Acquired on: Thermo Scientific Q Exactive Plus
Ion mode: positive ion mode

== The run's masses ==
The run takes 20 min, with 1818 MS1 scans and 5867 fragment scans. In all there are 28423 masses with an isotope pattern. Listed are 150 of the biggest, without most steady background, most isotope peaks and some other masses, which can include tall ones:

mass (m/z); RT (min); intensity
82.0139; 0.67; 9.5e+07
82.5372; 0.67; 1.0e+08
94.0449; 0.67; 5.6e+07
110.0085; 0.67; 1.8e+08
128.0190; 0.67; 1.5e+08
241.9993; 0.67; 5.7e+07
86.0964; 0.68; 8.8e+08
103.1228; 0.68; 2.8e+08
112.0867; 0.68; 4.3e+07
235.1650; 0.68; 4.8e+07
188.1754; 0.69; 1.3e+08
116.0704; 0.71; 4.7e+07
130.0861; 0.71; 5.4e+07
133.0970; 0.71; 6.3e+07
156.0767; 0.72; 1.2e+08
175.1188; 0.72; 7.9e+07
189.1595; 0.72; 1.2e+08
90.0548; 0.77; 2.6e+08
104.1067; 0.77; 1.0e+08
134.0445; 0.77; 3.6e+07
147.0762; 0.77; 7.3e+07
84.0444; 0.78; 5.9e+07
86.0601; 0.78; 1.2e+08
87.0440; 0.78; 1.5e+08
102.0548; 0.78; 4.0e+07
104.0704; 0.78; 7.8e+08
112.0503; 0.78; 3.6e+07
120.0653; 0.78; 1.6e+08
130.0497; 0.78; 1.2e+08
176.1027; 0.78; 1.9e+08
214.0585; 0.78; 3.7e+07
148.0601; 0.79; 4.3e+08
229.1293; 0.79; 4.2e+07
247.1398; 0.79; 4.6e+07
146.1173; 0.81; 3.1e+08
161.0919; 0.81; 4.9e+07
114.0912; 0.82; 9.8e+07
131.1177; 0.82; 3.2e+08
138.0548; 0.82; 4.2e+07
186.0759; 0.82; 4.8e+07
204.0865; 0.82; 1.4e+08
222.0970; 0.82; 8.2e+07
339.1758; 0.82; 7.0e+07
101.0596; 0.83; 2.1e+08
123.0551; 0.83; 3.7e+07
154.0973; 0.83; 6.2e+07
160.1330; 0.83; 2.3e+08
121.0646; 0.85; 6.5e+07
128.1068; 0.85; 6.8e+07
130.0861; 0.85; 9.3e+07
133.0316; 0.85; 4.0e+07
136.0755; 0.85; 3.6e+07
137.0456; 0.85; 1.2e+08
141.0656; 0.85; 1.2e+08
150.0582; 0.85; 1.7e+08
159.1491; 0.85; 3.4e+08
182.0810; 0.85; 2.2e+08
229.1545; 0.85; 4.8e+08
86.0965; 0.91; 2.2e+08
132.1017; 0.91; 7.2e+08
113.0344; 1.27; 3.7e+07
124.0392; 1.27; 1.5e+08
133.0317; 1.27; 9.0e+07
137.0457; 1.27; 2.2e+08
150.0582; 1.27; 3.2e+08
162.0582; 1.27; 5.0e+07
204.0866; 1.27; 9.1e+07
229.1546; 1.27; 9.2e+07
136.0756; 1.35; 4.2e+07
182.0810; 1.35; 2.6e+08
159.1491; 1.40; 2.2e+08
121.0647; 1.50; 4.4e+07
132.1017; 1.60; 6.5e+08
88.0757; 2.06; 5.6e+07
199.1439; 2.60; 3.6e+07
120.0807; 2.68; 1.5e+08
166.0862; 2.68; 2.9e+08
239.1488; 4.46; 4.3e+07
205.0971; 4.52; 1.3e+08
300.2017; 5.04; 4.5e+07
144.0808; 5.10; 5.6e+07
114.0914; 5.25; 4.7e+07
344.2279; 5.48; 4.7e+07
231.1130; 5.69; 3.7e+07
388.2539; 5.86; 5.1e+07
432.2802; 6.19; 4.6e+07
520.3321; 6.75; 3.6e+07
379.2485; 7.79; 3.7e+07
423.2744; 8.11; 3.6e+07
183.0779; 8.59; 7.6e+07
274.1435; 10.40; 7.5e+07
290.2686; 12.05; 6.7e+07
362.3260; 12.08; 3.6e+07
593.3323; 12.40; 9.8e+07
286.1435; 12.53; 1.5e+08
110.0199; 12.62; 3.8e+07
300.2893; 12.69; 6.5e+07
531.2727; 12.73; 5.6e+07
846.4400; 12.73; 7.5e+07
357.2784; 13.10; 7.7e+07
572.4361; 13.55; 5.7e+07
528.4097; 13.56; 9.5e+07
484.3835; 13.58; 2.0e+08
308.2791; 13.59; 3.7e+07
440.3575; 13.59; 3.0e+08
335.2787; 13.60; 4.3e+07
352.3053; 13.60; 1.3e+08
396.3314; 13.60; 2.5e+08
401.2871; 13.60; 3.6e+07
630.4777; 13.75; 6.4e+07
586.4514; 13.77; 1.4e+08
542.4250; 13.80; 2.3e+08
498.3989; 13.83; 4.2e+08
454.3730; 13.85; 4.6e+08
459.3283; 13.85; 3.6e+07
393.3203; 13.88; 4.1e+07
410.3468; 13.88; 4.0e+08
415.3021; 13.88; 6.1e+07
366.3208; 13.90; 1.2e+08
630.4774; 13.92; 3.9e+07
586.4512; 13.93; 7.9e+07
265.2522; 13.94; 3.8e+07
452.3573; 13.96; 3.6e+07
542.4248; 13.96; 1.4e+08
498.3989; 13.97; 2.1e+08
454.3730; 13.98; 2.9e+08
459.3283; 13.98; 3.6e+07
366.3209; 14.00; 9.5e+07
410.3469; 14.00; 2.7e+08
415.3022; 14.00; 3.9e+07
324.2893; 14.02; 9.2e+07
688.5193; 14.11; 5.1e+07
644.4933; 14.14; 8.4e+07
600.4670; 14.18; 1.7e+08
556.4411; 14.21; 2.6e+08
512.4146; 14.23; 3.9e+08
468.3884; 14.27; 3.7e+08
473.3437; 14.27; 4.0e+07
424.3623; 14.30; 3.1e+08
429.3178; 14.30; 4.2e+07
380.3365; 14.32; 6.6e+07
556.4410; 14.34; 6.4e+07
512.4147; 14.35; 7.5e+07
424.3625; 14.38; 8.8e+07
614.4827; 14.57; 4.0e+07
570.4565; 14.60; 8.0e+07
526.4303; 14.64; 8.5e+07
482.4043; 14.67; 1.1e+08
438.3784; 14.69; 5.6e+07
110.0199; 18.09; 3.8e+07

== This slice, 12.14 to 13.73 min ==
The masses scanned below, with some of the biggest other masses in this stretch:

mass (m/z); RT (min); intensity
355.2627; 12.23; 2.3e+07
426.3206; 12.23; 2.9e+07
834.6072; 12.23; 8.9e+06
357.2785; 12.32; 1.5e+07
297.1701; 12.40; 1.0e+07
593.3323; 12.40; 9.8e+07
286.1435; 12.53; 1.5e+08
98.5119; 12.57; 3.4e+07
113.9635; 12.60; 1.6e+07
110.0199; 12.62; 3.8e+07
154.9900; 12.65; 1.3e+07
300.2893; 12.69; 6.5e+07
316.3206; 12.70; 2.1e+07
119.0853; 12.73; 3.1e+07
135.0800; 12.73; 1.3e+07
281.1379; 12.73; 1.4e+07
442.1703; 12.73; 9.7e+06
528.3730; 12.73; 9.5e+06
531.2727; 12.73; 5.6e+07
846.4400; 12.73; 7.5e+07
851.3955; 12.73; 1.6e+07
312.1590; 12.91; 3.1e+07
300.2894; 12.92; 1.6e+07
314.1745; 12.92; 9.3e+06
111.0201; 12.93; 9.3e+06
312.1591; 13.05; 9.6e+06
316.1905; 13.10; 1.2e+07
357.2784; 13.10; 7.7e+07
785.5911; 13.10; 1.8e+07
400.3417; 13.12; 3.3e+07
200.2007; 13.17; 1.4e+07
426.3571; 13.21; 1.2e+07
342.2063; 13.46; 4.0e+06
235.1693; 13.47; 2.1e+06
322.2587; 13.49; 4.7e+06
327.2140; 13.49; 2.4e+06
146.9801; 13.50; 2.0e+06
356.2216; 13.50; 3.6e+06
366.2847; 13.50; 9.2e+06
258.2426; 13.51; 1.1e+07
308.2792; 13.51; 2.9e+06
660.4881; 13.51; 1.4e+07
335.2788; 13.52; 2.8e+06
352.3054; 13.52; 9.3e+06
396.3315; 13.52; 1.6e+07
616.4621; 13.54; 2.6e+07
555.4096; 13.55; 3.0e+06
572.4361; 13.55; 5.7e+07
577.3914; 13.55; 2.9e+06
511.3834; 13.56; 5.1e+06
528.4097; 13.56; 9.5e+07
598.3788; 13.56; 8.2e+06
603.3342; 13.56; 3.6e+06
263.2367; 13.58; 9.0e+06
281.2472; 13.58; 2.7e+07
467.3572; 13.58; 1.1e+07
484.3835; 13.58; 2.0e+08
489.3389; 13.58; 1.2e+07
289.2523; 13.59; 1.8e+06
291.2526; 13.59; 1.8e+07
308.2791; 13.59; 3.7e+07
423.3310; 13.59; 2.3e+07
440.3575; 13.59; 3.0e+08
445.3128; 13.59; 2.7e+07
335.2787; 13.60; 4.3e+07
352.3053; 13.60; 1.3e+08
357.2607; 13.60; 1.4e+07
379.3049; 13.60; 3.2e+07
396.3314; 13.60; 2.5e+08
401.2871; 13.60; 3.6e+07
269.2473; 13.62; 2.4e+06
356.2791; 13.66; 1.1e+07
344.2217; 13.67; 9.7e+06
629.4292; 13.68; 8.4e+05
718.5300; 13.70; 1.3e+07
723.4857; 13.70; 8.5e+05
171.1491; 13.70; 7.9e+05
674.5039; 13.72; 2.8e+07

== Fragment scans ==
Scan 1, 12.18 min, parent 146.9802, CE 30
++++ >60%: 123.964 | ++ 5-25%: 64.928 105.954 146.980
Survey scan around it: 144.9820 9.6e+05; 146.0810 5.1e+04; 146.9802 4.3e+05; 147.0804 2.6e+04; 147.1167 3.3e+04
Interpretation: Likely magnesium adduct ion: MgC2H4N2O2Cl+. Confidence 0.69.

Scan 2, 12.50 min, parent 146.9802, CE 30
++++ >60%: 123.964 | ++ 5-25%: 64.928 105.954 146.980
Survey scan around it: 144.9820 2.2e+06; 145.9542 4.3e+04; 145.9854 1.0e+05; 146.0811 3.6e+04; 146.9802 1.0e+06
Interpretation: Likely magnesium adduct ion: MgC2H4N2O2Cl+. Confidence 0.69.

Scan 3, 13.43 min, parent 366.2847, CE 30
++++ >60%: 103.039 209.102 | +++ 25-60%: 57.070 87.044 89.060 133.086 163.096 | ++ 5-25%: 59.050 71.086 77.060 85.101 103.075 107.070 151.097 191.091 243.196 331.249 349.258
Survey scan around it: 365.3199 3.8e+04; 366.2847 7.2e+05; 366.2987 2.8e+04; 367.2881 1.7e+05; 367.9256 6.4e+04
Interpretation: C18H40NO6+; most likely C18H36O6 as [M+NH4]+. No structure assigned. Confidence 0.99. Class: Carboxylic acids and derivatives.
Peaks:
  57.070 C4H9+
  59.050 C3H7O+
  71.086 C5H11+
  77.060 C3H9O2+
  85.101 C6H13+
  87.044 C4H7O2+
  89.060 C4H9O2+
  103.039 C4H7O3+
  103.075 C5H11O2+
  107.070 C4H11O3+
  133.086 C6H13O3+
  151.097 C6H15O4+
  163.096 C7H15O4+
  191.091 C8H15O5+
  209.102 C8H17O6+ (C10H23N lost)
  331.249 C18H35O5+ (H2O + NH3 lost)
  349.258 C18H37O6+ (NH3 lost)
Candidates for C18H36O6 [M+NH4]+, with the chance of each:
  CCCCCCCCCCOC(=O)COCCOCCOCCO (in silico) (0.19)
  other (0.81)

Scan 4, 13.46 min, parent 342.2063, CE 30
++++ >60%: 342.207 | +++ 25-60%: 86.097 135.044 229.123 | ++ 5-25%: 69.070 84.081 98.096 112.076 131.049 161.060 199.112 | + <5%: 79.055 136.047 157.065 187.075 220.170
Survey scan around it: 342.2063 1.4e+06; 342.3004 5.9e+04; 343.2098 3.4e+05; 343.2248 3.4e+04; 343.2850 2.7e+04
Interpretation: C21H27NO3, seen as [M+H]+. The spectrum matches Pipernonaline, O=C(C=CCCCCC=Cc1ccc2c(c1)OCO2)N1CCCCC1 (MSI level 2). (Organoheterocyclic compounds / Benzodioxoles).
Peaks:
  69.070 C5H9+
  79.055 C6H7+
  84.081 C5H10N+ tetrahydropyridinium (piperidine type)
  86.097 C5H12N+ from *N1CCCCC1
  98.096 C6H12N+
  112.076 C6H10NO+ from *C(=O)N1CCCCC1
  131.049 C9H7O+
  135.044 C8H7O2+
  157.065 C11H9O+ (C10H19NO2 lost)
  161.060 C10H9O2+ from *CC=Cc1ccc2c(c1)OCO2
  187.075 C12H11O2+ (C9H17NO lost)
  199.112 C14H15O+ (C7H13NO2 lost)
  220.170 C14H22NO+ from *C=CCCCCC=CC(=O)N1CCCCC1
  229.123 C15H17O2+ from *C=CCCCCC=Cc1ccc2c(c1)OCO2
  342.207 C21H28NO3+ (precursor)

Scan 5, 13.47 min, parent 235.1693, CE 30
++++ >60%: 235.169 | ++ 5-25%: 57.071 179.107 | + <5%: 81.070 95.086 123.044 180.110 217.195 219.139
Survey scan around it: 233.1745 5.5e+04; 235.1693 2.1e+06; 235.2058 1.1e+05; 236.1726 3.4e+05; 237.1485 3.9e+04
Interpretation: The ion is C15H23O2+. Confidence 1.00.
Peaks:
  57.071 C4H9+ (C11H14O2 lost)
  95.086 C7H11+ (C8H12O2 lost)
  123.044 C7H7O2+ (C8H16 lost)
  179.107 C11H15O2+ (C4H8 lost)
  235.169 C15H23O2+ (precursor)

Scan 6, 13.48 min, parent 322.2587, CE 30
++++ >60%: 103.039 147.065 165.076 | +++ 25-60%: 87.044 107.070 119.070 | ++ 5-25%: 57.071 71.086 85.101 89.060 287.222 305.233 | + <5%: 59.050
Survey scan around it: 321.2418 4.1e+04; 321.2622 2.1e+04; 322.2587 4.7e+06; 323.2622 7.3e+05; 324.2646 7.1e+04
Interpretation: C16H36NO5+; most likely C16H32O5 as [M+NH4]+. No structure assigned. Confidence 0.96.
Peaks:
  57.071 C4H9+
  71.086 C5H11+
  85.101 C6H13+
  87.044 C4H7O2+
  89.060 C4H9O2+
  103.039 C4H7O3+
  107.070 C4H11O3+
  119.070 C5H11O3+
  147.065 C6H11O4+
  165.076 C6H13O5+ (C10H23N lost)
  287.222 C16H31O4+ (H2O + NH3 lost)
  305.233 C16H33O5+ (NH3 lost)
Candidates for C16H32O5 [M+NH4]+, with the chance of each:
  2-[2-(2-decoxyethoxy)ethoxy]acetic acid, CCCCCCCCCCOCCOCCOCC(=O)O (in silico) (0.13)
  other (0.87)

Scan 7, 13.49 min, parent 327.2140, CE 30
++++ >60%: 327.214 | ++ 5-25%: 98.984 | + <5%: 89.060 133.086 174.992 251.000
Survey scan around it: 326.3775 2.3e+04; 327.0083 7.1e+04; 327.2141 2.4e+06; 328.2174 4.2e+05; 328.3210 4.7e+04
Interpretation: Elutes with scan 6, and together they fit one molecule, C16H32O5, as [M+NH4]+ there and [M+Na]+ here. So this ion is probably C16H32NaO5+.
Peaks:
  89.060 C4H9O2+
  133.086 C6H13O3+ (C10H19NaO2 lost)
  327.214 C16H32NaO5+ (precursor)

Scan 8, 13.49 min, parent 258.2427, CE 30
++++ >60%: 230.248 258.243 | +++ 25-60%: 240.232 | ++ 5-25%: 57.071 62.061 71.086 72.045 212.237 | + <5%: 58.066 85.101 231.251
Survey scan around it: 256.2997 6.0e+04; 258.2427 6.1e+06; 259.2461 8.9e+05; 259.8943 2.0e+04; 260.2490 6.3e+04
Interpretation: C15H32NO2+; most likely C15H31NO2 as [M+H]+. No structure assigned. Confidence 0.93. Class: Carboxylic acids and derivatives.
Peaks:
  57.071 C4H9+
  62.061 C2H8NO+ (C13H24O lost)
  71.086 C5H11+ (C10H21NO2 lost)
  72.045 C3H6NO+ (C12H26O lost)
  85.101 C6H13+ (C9H19NO2 lost)
  212.237 C14H30N+ (CH2O2 lost)
  230.248 C14H32NO+ (CO lost)
  240.232 C15H30NO+ (H2O lost)
  258.243 C15H32NO2+ (precursor)
Candidates for C15H31NO2 [M+H]+, with the chance of each:
  CCCCCCCCCCCCN(C=O)CCO (in silico) (0.20)
  other (0.80)

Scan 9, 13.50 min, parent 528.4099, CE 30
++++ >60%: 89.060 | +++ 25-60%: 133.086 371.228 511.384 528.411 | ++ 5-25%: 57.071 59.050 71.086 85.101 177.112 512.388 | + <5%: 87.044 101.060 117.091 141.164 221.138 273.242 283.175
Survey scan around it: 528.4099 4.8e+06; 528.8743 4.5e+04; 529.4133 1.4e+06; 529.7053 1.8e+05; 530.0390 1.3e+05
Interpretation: [M+NH4]+ of C26H54O9; a weak lead is CCCCCCCCCCOCCOCCOCCOCCOCCOCCOCCOCCO or something close to it. Confidence 0.60. Class: Organooxygen compounds.
Peaks:
  57.071 C4H9+
  59.050 C3H7O+
  71.086 C5H11+
  85.101 C6H13+
  87.044 C4H7O2+
  89.060 C4H9O2+
  133.086 C6H13O3+
  177.112 C8H17O4+
  221.138 C10H21O5+
  283.175 C12H27O7+
  371.228 C16H35O9+ (C10H23N lost)
  511.384 C26H55O9+ (NH3 lost)
  528.411 C26H58NO9+ (precursor)

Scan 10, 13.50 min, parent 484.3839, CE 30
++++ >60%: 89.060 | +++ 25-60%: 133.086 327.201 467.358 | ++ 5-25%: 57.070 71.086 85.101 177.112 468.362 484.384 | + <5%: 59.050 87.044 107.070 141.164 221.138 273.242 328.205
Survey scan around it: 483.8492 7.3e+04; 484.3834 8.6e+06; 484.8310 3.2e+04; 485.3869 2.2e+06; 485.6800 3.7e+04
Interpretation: [M+NH4]+ of C24H50O8; a weak lead is CCCCCCCCCCOCCOCCOCCOCCOCCOCCOCCO or something close to it. Confidence 0.66. Class: Organooxygen compounds.
Peaks:
  57.070 C4H9+
  71.086 C5H11+
  85.101 C6H13+
  89.060 C4H9O2+
  133.086 C6H13O3+
  177.112 C8H17O4+
  327.201 C14H31O8+ (C10H23N lost)
  467.358 C24H51O8+ (NH3 lost)
  484.384 C24H54NO8+ (precursor)

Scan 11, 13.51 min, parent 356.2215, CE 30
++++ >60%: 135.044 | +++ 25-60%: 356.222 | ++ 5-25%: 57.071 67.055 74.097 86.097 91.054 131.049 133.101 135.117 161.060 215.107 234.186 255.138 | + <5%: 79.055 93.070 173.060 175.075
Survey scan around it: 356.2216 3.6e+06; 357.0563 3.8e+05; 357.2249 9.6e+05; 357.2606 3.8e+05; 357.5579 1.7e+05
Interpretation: The ion is C22H30NO3+. Confidence 1.00. Class: Benzodioxoles.
Peaks:
  57.071 C4H9+
  67.055 C5H7+
  74.097 C4H12N+
  79.055 C6H7+
  86.097 C5H12N+
  91.054 C7H7+
  93.070 C7H9+
  131.049 C9H7O+
  133.101 C10H13+
  135.044 C8H7O2+
  135.117 C10H15+
  161.060 C10H9O2+ (C12H21NO lost)
  173.060 C11H9O2+ (C11H21NO lost)
  215.107 C14H15O2+ (C8H15NO lost)
  234.186 C15H24NO+ (C7H6O2 lost)
  255.138 C17H19O2+ (C5H11NO lost)
  356.222 C22H30NO3+ (precursor)

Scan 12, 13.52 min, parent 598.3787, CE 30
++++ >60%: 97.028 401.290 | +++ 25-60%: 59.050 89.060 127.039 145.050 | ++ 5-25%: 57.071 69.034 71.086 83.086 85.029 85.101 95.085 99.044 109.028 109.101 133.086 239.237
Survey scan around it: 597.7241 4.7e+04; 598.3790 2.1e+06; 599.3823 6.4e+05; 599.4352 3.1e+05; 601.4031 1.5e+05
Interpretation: C28H56NO12+; most likely C28H52O12 as [M+NH4]+. No structure assigned. Confidence 0.96.
Peaks:
  57.071 C4H9+
  59.050 C3H7O+
  69.034 C4H5O+
  71.086 C5H11+
  83.086 C6H11+
  85.029 C4H5O2+
  85.101 C6H13+
  89.060 C4H9O2+
  95.085 C7H11+
  97.028 C5H5O2+
  99.044 C5H7O2+
  109.028 C6H5O2+
  109.101 C8H13+
  127.039 C6H7O3+
  133.086 C6H13O3+
  145.050 C6H9O4+
  239.237 C16H31O+
  401.290 C22H41O6+ (C6H15NO6 lost)

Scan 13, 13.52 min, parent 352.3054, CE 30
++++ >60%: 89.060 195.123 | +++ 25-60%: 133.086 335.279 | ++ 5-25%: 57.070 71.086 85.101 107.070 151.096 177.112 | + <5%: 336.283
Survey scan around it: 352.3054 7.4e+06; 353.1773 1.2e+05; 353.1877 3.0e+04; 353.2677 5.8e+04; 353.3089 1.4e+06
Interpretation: C18H42NO5+; most likely C18H38O5 as [M+NH4]+. No structure assigned. Confidence 0.97. Class: Organooxygen compounds.
Peaks:
  57.070 C4H9+
  71.086 C5H11+
  85.101 C6H13+
  107.070 C4H11O3+
  151.096 C6H15O4+
  195.123 C8H19O5+ (C10H23N lost)
  335.279 C18H39O5+ (NH3 lost)
Candidates for C18H38O5 [M+NH4]+, with the chance of each:
  2-[2-[2-(2-decoxyethoxy)ethoxy]ethoxy]ethanol, CCCCCCCCCCOCCOCCOCCOCCO (0.37)
  2-[2-[2-[2-(8-methylnonoxy)ethoxy]ethoxy]ethoxy]ethanol, CC(C)CCCCCCCOCCOCCOCCOCCO (0.05)
  other (0.58)

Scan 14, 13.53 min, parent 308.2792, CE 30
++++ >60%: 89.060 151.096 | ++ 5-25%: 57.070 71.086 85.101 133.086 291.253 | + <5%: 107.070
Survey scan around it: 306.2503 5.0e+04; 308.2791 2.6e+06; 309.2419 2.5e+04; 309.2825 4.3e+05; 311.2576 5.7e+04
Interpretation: C16H38NO4+; most likely C16H34O4 as [M+NH4]+. No structure assigned. Confidence 0.97. Class: Organooxygen compounds.
Peaks:
  57.070 C4H9+
  71.086 C5H11+
  85.101 C6H13+
  107.070 C4H11O3+
  151.096 C6H15O4+ (C10H23N lost)
  291.253 C16H35O4+ (NH3 lost)
Candidates for C16H34O4 [M+NH4]+, with the chance of each:
  2-[2-(2-decoxyethoxy)ethoxy]ethanol, CCCCCCCCCCOCCOCCOCCO (0.49)
  2-[2-[2-(8-methylnonoxy)ethoxy]ethoxy]ethanol, CC(C)CCCCCCCOCCOCCOCCO (0.14)
  2-[2-[2-(3-methylnonoxy)ethoxy]ethoxy]ethanol, CCCCCCC(C)CCOCCOCCOCCO (0.06)
  2-[2-[2-(7-methylnonoxy)ethoxy]ethoxy]ethanol, CCC(C)CCCCCCOCCOCCOCCO (0.04)
  other (0.27)

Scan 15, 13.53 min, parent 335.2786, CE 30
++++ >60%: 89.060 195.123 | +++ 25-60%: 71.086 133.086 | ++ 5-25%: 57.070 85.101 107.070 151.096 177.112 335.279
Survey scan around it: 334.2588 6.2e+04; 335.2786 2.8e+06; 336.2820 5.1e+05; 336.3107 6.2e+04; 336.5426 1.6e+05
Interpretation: Elutes with scan 13, and together they fit one molecule, C18H38O5, as [M+NH4]+ there and [M+H]+ here. So this ion is probably C18H39O5+.
Peaks:
  57.070 C4H9+
  71.086 C5H11+
  85.101 C6H13+
  107.070 C4H11O3+
  151.096 C6H15O4+ (C12H24O lost)
  195.123 C8H19O5+ (C10H20 lost)
  335.279 C18H39O5+ (precursor)

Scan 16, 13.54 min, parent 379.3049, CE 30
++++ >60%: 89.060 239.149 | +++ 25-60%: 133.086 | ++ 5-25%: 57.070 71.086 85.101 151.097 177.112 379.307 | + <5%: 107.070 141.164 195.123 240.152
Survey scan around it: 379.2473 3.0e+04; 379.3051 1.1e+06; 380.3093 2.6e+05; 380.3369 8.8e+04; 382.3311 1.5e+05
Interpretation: The ion is C20H43O6+. Confidence 1.00. Class: Organooxygen compounds.
Peaks:
  57.070 C4H9+
  71.086 C5H11+
  85.101 C6H13+
  89.060 C4H9O2+
  107.070 C4H11O3+
  133.086 C6H13O3+
  151.097 C6H15O4+
  177.112 C8H17O4+
  239.149 C10H23O6+ (C10H20 lost)
  379.307 C20H43O6+ (precursor)

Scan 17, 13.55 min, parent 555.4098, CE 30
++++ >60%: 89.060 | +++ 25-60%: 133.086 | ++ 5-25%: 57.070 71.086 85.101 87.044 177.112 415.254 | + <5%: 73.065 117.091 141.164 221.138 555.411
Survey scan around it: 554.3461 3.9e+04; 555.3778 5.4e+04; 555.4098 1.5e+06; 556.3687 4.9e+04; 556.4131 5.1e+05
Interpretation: [M+H]+ of C28H58O10; a weak lead is CCCCCCCCCCOCCOCCOCCOCCOCCOCCOCCOCCOCCO or something close to it. Confidence 0.52. Class: Organooxygen compounds.
Peaks:
  57.070 C4H9+
  71.086 C5H11+
  85.101 C6H13+
  87.044 C4H7O2+
  89.060 C4H9O2+
  133.086 C6H13O3+
  141.164 C10H21+
  177.112 C8H17O4+
  221.138 C10H21O5+
  415.254 C18H39O10+ (C10H20 lost)
  555.411 C28H59O10+ (precursor)

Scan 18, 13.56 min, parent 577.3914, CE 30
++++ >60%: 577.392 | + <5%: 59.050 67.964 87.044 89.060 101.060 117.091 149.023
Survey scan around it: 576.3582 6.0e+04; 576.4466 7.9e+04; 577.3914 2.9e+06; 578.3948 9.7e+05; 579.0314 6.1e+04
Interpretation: Elutes with scan 17, and the two masses fit one molecule, C28H58O10, as [M+H]+ there and [M+Na]+ here. The ion is then C28H58NaO10+.
Peaks:
  59.050 C3H7O+
  87.044 C4H7O2+
  89.060 C4H9O2+
  101.060 C5H9O2+
  117.091 C6H13O2+
  149.023 C8H5O3+
  577.392 C28H58NaO10+ (precursor)

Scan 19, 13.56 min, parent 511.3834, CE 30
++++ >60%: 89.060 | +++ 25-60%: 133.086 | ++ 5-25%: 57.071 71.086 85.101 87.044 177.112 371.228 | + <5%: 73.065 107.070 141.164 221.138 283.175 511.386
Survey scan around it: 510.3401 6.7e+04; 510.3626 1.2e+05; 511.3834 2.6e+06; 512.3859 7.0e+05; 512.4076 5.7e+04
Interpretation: Elutes with scan 9, and the two masses fit one molecule, C26H54O9, as [M+NH4]+ there and [M+H]+ here. So this ion is probably C26H55O9+.
Peaks:
  57.071 C4H9+
  71.086 C5H11+
  85.101 C6H13+
  87.044 C4H7O2+
  89.060 C4H9O2+
  133.086 C6H13O3+
  177.112 C8H17O4+
  371.228 C16H35O9+ (C10H20 lost)
  511.386 C26H55O9+ (precursor)

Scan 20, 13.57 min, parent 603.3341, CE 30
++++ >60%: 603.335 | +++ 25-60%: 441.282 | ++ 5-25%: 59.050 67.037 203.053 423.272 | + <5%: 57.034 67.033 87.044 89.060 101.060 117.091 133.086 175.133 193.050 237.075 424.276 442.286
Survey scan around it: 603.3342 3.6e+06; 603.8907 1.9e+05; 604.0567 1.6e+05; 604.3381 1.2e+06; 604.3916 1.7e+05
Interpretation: Comes out with scan 12, and the two masses fit one molecule, C28H52O12, as [M+NH4]+ there and [M+Na]+ here. That would make the ion C28H52NaO12+.
Peaks:
  59.050 C3H7O+
  87.044 C4H7O2+
  89.060 C4H9O2+
  101.060 C5H9O2+
  117.091 C6H13O2+
  203.053 C6H12NaO6+
  423.272 C22H40NaO6+ (C6H12O6 lost)
  441.282 C22H42NaO7+ (C6H10O5 lost)
  603.335 C28H52NaO12+ (precursor)

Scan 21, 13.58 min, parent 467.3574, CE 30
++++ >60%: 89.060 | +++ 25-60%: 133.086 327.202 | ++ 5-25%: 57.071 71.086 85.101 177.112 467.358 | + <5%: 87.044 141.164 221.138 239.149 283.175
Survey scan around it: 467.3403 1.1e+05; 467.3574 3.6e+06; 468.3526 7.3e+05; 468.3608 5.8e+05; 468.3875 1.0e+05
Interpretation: Elutes with scan 10, and the two masses fit one molecule, C24H50O8, as [M+NH4]+ there and [M+H]+ here. The ion is then C24H51O8+.
Peaks:
  57.071 C4H9+
  71.086 C5H11+
  85.101 C6H13+
  89.060 C4H9O2+
  133.086 C6H13O3+
  177.112 C8H17O4+
  327.202 C14H31O8+ (C10H20 lost)
  467.358 C24H51O8+ (precursor)
Candidates for C24H50O8 [M+H]+, with the chance of each:
  CCCCCCCCCCOCCOCCOCCOCCOCCOCCOCCO (0.47)
  other (0.53)

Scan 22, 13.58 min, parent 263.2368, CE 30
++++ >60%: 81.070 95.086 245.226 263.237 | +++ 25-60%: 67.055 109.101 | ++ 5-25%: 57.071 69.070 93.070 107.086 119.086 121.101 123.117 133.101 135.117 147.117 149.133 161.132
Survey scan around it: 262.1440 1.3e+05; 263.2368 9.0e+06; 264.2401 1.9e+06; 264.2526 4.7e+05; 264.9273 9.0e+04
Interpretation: The ion is C18H31O+. Confidence 1.00. Class: Fatty Acyls.
Peaks:
  57.071 C4H9+
  67.055 C5H7+ (C13H24O lost)
  69.070 C5H9+ (C13H22O lost)
  81.070 C6H9+ (C12H22O lost)
  93.070 C7H9+ (C11H22O lost)
  95.086 C7H11+ (C11H20O lost)
  107.086 C8H11+ (C10H20O lost)
  109.101 C8H13+ (C10H18O lost)
  119.086 C9H11+ (C9H20O lost)
  121.101 C9H13+ (C9H18O lost)
  123.117 C9H15+ (C9H16O lost)
  133.101 C10H13+ (C8H18O lost)
  135.117 C10H15+ (C8H16O lost)
  147.117 C11H15+ (C7H16O lost)
  149.133 C11H17+ (C7H14O lost)
  161.132 C12H17+ (C6H14O lost)
  245.226 C18H29+ (H2O lost)
  263.237 C18H31O+ (precursor)

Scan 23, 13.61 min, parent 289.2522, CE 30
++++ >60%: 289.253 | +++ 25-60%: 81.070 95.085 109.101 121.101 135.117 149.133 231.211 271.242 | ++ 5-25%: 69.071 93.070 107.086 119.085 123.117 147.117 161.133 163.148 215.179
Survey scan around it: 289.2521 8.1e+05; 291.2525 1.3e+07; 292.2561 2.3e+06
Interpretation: C20H33O+; most likely C20H32O as [M+H]+. No structure assigned. Confidence 0.80.
Peaks:
  69.071 C5H9+
  81.070 C6H9+
  93.070 C7H9+ (C13H24O lost)
  95.085 C7H11+ (C13H22O lost)
  107.086 C8H11+ (C12H22O lost)
  109.101 C8H13+ (C12H20O lost)
  119.085 C9H11+ (C11H22O lost)
  121.101 C9H13+ (C11H20O lost)
  123.117 C9H15+ (C11H18O lost)
  135.117 C10H15+ (C10H18O lost)
  147.117 C11H15+ (C9H18O lost)
  149.133 C11H17+ (C9H16O lost)
  161.133 C12H17+ (C8H16O lost)
  163.148 C12H19+ (C8H14O lost)
  215.179 C16H23+ (C4H10O lost)
  231.211 C17H27+ (C3H6O lost)
  271.242 C20H31+ (H2O lost)
  289.253 C20H33O+ (precursor)

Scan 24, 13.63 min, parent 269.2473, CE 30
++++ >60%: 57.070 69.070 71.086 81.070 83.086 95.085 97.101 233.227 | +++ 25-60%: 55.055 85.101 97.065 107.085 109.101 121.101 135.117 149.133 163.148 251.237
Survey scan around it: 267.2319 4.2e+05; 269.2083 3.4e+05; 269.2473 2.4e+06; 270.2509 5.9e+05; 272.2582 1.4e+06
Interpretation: The ion is C17H33O2+. Confidence 1.00. Class: Fatty Acyls.
Peaks:
  55.055 C4H7+
  57.070 C4H9+
  69.070 C5H9+
  71.086 C5H11+ (C12H22O2 lost)
  81.070 C6H9+ (C11H24O2 lost)
  83.086 C6H11+ (C11H22O2 lost)
  85.101 C6H13+ (C11H20O2 lost)
  95.085 C7H11+ (C10H22O2 lost)
  97.065 C6H9O+ (C11H24O lost)
  97.101 C7H13+ (C10H20O2 lost)
  107.085 C8H11+
  109.101 C8H13+ (C9H20O2 lost)
  121.101 C9H13+
  135.117 C10H15+
  233.227 C17H29+ (2 H2O lost)
  251.237 C17H31O+ (H2O lost)
Candidates for C17H34O3 [M+H-H2O]+, with the chance of each:
  methyl 7-hydroxyhexadecanoate, CCCCCCCCCC(O)CCCCCC(=O)OC (0.07)
  methyl 10-hydroxyhexadecanoate, CCCCCCC(O)CCCCCCCCC(=O)OC (0.07)
  methyl 8-hydroxyhexadecanoate, CCCCCCCCC(O)CCCCCCC(=O)OC (0.06)
  methyl 6-hydroxyhexadecanoate, CCCCCCCCCCC(O)CCCCC(=O)OC (0.05)
  methyl 9-hydroxyhexadecanoate, CCCCCCCC(O)CCCCCCCC(=O)OC (0.03)
  other (0.72)

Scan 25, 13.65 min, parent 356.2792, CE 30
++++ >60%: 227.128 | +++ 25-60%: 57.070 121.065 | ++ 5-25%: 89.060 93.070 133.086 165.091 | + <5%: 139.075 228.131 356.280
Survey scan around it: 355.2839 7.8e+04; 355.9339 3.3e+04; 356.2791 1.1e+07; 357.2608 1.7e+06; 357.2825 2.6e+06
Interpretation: The ion is C20H38NO4+. Confidence 1.00. Class: Benzene and substituted derivatives.
Peaks:
  57.070 C4H9+
  93.070 C7H9+
  121.065 C8H9O+
  165.091 C10H13O2+
  227.128 C12H19O4+ (C8H19N lost)
  356.280 C20H38NO4+ (precursor)

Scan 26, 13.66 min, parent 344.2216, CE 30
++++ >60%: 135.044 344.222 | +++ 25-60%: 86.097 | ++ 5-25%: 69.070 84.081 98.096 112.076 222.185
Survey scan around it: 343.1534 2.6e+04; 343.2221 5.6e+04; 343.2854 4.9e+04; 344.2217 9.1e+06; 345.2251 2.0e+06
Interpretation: Putatively Piperolein B (C21H29NO3, [M+H]+): c1cc2c(cc1C=CCCCCCCC(=O)N1CCCCC1)OCO2. Compound class: Benzodioxoles.
Peaks:
  69.070 C5H9+
  84.081 C5H10N+ tetrahydropyridinium (piperidine type)
  86.097 C5H12N+ from *N1CCCCC1
  98.096 C6H12N+
  112.076 C6H10NO+ from *C(=O)N1CCCCC1
  135.044 C8H7O2+
  222.185 C14H24NO+ from *C=CCCCCCCC(=O)N1CCCCC1
  344.222 C21H30NO3+ (precursor)

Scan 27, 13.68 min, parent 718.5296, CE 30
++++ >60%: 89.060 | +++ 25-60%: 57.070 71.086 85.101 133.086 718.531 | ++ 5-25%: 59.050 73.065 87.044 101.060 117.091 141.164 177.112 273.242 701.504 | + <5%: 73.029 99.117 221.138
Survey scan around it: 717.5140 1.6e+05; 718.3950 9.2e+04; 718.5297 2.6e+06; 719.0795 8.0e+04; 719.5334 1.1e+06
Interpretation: C35H76NO13+; most likely C35H72O13 as [M+NH4]+. No structure assigned. Confidence 0.97. Class: Organooxygen compounds.
Peaks:
  57.070 C4H9+
  59.050 C3H7O+
  71.086 C5H11+
  73.029 C3H5O2+
  73.065 C4H9O+
  85.101 C6H13+
  87.044 C4H7O2+
  89.060 C4H9O2+
  101.060 C5H9O2+
  117.091 C6H13O2+
  133.086 C6H13O3+
  141.164 C10H21+
  177.112 C8H17O4+
  273.242 C16H33O3+
  701.504 C35H73O13+ (NH3 lost)
  718.531 C35H76NO13+ (precursor)
Candidates for C35H72O13 [M+NH4]+, with the chance of each:
  CCCCCCCCCCCOCCOCCOCCOCCOCCOCCOCCOCCOCCOCCOCCOCCO (0.48)
  other (0.52)

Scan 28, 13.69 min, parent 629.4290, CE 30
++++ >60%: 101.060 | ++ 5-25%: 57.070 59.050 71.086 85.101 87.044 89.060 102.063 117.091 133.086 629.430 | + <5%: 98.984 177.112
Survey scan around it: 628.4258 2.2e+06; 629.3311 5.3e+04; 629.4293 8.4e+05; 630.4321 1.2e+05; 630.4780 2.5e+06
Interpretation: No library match. No confident formula. Low-mass fragments fit 133.086 C6H13O3+, 117.091 C6H13O2+, 101.060 C5H9O2+, 89.060 C4H9O2+, 87.044 C4H7O2+, 85.101 C6H13+, 71.086 C5H11+, 59.050 C3H7O+, 57.070 C4H9+. Possible markers: 89.060 (polyethylene glycol unit).

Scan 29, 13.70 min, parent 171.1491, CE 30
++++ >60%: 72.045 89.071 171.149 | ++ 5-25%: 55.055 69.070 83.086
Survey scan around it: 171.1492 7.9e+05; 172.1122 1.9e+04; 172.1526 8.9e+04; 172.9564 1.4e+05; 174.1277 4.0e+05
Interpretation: C9H19N2O+; most likely C9H18N2O as [M+H]+. No structure assigned. Confidence 0.90.
Peaks:
  55.055 C4H7+ (C5H12N2O lost)
  69.070 C5H9+ (C4H10N2O lost)
  72.045 C3H6NO+ (C6H13N lost)
  83.086 C6H11+ (C3H8N2O lost)
  89.071 C3H9N2O+ (C6H10 lost)
  171.149 C9H19N2O+ (precursor)
Candidates for C9H18N2O [M+H]+, with the chance of each:
  3-Cyclohexyl-1,1-dimethylurea, CN(C)C(=O)NC1CCCCC1 (0.28)
  other (0.72)

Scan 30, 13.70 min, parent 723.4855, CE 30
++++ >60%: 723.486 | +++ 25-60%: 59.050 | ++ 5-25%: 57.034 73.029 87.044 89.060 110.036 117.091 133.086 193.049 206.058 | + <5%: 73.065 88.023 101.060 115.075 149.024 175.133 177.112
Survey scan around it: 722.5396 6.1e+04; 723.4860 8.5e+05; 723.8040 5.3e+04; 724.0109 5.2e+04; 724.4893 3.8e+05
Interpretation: Comes out with scan 27, and together they fit one molecule, C35H72O13, as [M+NH4]+ there and [M+Na]+ here. The ion is then C35H72NaO13+.
Peaks:
  57.034 C3H5O+
  59.050 C3H7O+
  73.029 C3H5O2+
  73.065 C4H9O+
  87.044 C4H7O2+
  89.060 C4H9O2+
  101.060 C5H9O2+
  110.036 C6H6O2+•
  115.075 C6H11O2+
  117.091 C6H13O2+
  133.086 C6H13O3+
  149.024 C8H5O3+
  175.133 C9H19O3+
  177.112 C8H17O4+
  193.049 C10H9O4+
  206.058 C11H10O4+•
  723.486 C35H72NaO13+ (precursor)

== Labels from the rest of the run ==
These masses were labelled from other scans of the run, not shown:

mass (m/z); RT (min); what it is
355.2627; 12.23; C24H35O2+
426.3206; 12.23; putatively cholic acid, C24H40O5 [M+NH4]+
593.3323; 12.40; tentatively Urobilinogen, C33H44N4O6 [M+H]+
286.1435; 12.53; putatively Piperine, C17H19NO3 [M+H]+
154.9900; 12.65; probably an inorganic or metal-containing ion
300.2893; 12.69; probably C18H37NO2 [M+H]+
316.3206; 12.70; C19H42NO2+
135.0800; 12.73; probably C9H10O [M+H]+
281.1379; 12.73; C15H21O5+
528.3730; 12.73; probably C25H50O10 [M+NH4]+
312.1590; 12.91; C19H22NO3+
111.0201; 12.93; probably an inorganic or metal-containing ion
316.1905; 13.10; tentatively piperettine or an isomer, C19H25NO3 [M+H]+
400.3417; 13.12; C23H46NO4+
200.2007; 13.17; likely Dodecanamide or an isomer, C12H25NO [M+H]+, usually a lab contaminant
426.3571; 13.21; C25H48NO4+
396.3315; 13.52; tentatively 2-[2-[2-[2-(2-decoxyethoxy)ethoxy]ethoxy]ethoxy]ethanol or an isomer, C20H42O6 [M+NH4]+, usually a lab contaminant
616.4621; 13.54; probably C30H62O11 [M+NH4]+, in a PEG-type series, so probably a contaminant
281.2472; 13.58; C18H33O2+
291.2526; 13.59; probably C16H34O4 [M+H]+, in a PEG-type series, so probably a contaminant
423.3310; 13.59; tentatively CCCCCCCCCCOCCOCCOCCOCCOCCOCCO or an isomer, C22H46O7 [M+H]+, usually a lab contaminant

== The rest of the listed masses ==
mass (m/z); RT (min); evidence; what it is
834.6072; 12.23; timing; probably [2M+NH4]+ of the molecule that gives 426.3206 (putatively cholic acid)
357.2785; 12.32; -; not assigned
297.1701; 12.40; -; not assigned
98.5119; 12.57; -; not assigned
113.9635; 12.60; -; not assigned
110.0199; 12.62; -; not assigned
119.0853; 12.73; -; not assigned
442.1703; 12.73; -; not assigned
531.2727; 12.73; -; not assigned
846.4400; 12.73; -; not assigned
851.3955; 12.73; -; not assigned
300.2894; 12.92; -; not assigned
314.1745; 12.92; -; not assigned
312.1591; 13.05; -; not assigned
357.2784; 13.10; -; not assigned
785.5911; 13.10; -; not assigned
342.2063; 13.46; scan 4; putatively Pipernonaline, C21H27NO3 [M+H]+
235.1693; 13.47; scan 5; C15H23O2+
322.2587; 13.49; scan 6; probably C16H32O5 [M+NH4]+, in a PEG-type series, so probably a contaminant
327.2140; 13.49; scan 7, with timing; probably [M+Na]+ of the molecule that gives 322.2587 (C16H32O5), in a PEG-type series, so probably a contaminant
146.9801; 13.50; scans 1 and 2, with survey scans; probably an isotope peak of 144.9820
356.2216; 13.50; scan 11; C22H30NO3+
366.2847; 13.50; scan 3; probably C18H36O6 [M+NH4]+, in a PEG-type series, so probably a contaminant
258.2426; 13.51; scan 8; probably C15H31NO2 [M+H]+
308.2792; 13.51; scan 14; probably C16H34O4 [M+NH4]+
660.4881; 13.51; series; likely a PEG-type polymer or detergent, in a series 44.026 Da apart in neutral mass
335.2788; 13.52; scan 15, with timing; probably [M+H]+ of the molecule that gives 352.3054 (C18H38O5), in a PEG-type series, so probably a contaminant
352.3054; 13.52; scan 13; probably C18H38O5 [M+NH4]+, in a PEG-type series, so probably a contaminant
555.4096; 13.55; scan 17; tentatively CCCCCCCCCCOCCOCCOCCOCCOCCOCCOCCOCCOCCO or an isomer, C28H58O10 [M+H]+, usually a lab contaminant
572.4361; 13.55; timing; probably [M+NH4]+ of the molecule that gives 555.4096 (tentatively CCCCCCCCCCOCCOCCOCCOCCOCCOCCOCCOCCOCCO or an isomer), usually a lab contaminant
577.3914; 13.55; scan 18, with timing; probably [M+Na]+ of the molecule that gives 555.4096 (tentatively CCCCCCCCCCOCCOCCOCCOCCOCCOCCOCCOCCOCCO or an isomer), usually a lab contaminant
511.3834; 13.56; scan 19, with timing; probably [M+H]+ of the molecule that gives 528.4097 (tentatively CCCCCCCCCCOCCOCCOCCOCCOCCOCCOCCOCCO or an isomer), usually a lab contaminant
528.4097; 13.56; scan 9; tentatively CCCCCCCCCCOCCOCCOCCOCCOCCOCCOCCOCCO or an isomer, C26H54O9 [M+NH4]+, usually a lab contaminant
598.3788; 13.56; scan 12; probably C28H52O12 [M+NH4]+
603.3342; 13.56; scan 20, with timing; probably [M+Na]+ of the molecule that gives 598.3788 (C28H52O12)
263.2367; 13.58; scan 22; C18H31O+
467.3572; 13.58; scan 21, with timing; probably [M+H]+ of the molecule that gives 484.3835 (tentatively CCCCCCCCCCOCCOCCOCCOCCOCCOCCOCCO or an isomer), usually a lab contaminant
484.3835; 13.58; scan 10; tentatively CCCCCCCCCCOCCOCCOCCOCCOCCOCCOCCO or an isomer, C24H50O8 [M+NH4]+, usually a lab contaminant
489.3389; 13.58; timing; probably [M+Na]+ of the molecule that gives 484.3835 (tentatively CCCCCCCCCCOCCOCCOCCOCCOCCOCCOCCO or an isomer), usually a lab contaminant
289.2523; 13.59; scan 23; probably C20H32O [M+H]+
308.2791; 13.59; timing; probably [M+NH4]+ of the molecule that gives 291.2526 (C16H34O4), in a PEG-type series, so probably a contaminant
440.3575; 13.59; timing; probably [M+NH4]+ of the molecule that gives 423.3310 (tentatively CCCCCCCCCCOCCOCCOCCOCCOCCOCCO or an isomer), usually a lab contaminant
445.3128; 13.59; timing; probably [M+Na]+ of the molecule that gives 423.3310 (tentatively CCCCCCCCCCOCCOCCOCCOCCOCCOCCO or an isomer), usually a lab contaminant
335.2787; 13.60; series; likely a PEG-type polymer or detergent, in a series 44.026 Da apart in neutral mass
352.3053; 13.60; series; likely a PEG-type polymer or detergent, in a series 44.026 Da apart in neutral mass
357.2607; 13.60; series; likely a PEG-type polymer or detergent, in a series 44.026 Da apart in neutral mass
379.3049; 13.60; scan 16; C20H43O6+, which with 401.2871 and 396.3314 fits [M+H]+ of C20H42O6, in a PEG-type series, so probably a contaminant
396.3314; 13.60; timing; probably [M+NH4]+ of the molecule that gives 379.3049 (C20H42O6), in a PEG-type series, so probably a contaminant
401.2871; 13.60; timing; probably [M+Na]+ of the molecule that gives 379.3049 (C20H42O6), in a PEG-type series, so probably a contaminant
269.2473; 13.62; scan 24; C17H33O2+
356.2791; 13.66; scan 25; C20H38NO4+
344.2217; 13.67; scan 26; putatively Piperolein B, C21H29NO3 [M+H]+
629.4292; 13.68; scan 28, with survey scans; probably an isotope peak of 628.4258
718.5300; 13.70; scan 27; probably C35H72O13 [M+NH4]+, in a PEG-type series, so probably a contaminant
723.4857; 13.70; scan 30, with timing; probably [M+Na]+ of the molecule that gives 718.5300 (C35H72O13), in a PEG-type series, so probably a contaminant
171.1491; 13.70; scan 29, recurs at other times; probably C9H18N2O [M+H]+ (perhaps background, or a peak's tail)
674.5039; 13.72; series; likely a PEG-type polymer or detergent, in a series 44.026 Da apart in neutral mass

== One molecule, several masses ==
- At 12.23 min, 2 masses probably come from one molecule, putatively cholic acid (C24H40O5): 426.3206 [M+NH4]+ and 834.6072 [2M+NH4]+.
- At 13.49 min, 2 masses probably come from one molecule, C16H32O5, in a PEG-type series, so probably a contaminant: 322.2587 [M+NH4]+ and 327.2140 [M+Na]+.
- At 13.52 min, 2 masses probably come from one molecule, C18H38O5, in a PEG-type series, so probably a contaminant: 352.3054 [M+NH4]+ and 335.2788 [M+H]+.
- At 13.55 min, 3 masses probably come from one molecule, tentatively CCCCCCCCCCOCCOCCOCCOCCOCCOCCOCCOCCOCCO or an isomer (C28H58O10), usually a lab contaminant: 555.4096 [M+H]+, 577.3914 [M+Na]+ and 572.4361 [M+NH4]+.
- At 13.56 min, 2 masses probably come from one molecule, tentatively CCCCCCCCCCOCCOCCOCCOCCOCCOCCOCCOCCO or an isomer (C26H54O9), usually a lab contaminant: 528.4097 [M+NH4]+ and 511.3834 [M+H]+.
- At 13.56 min, 2 masses probably come from one molecule, C28H52O12: 598.3788 [M+NH4]+ and 603.3342 [M+Na]+.
- At 13.58 min, 3 masses probably come from one molecule, tentatively CCCCCCCCCCOCCOCCOCCOCCOCCOCCOCCO or an isomer (C24H50O8), usually a lab contaminant: 484.3835 [M+NH4]+, 467.3572 [M+H]+ and 489.3389 [M+Na]+.
- At 13.59 min, 3 masses probably come from one molecule, tentatively CCCCCCCCCCOCCOCCOCCOCCOCCOCCO or an isomer (C22H46O7), usually a lab contaminant: 423.3310 [M+H]+, 445.3128 [M+Na]+ and 440.3575 [M+NH4]+.
- At 13.59 min, 2 masses probably come from one molecule, C16H34O4, in a PEG-type series, so probably a contaminant: 291.2526 [M+H]+ and 308.2791 [M+NH4]+.
- At 13.60 min, 3 masses probably come from one molecule, C20H42O6, in a PEG-type series, so probably a contaminant: 379.3049 [M+H]+, 401.2871 [M+Na]+ and 396.3314 [M+NH4]+.
- At 13.70 min, 2 masses probably come from one molecule, C35H72O13, in a PEG-type series, so probably a contaminant: 718.5300 [M+NH4]+ and 723.4857 [M+Na]+.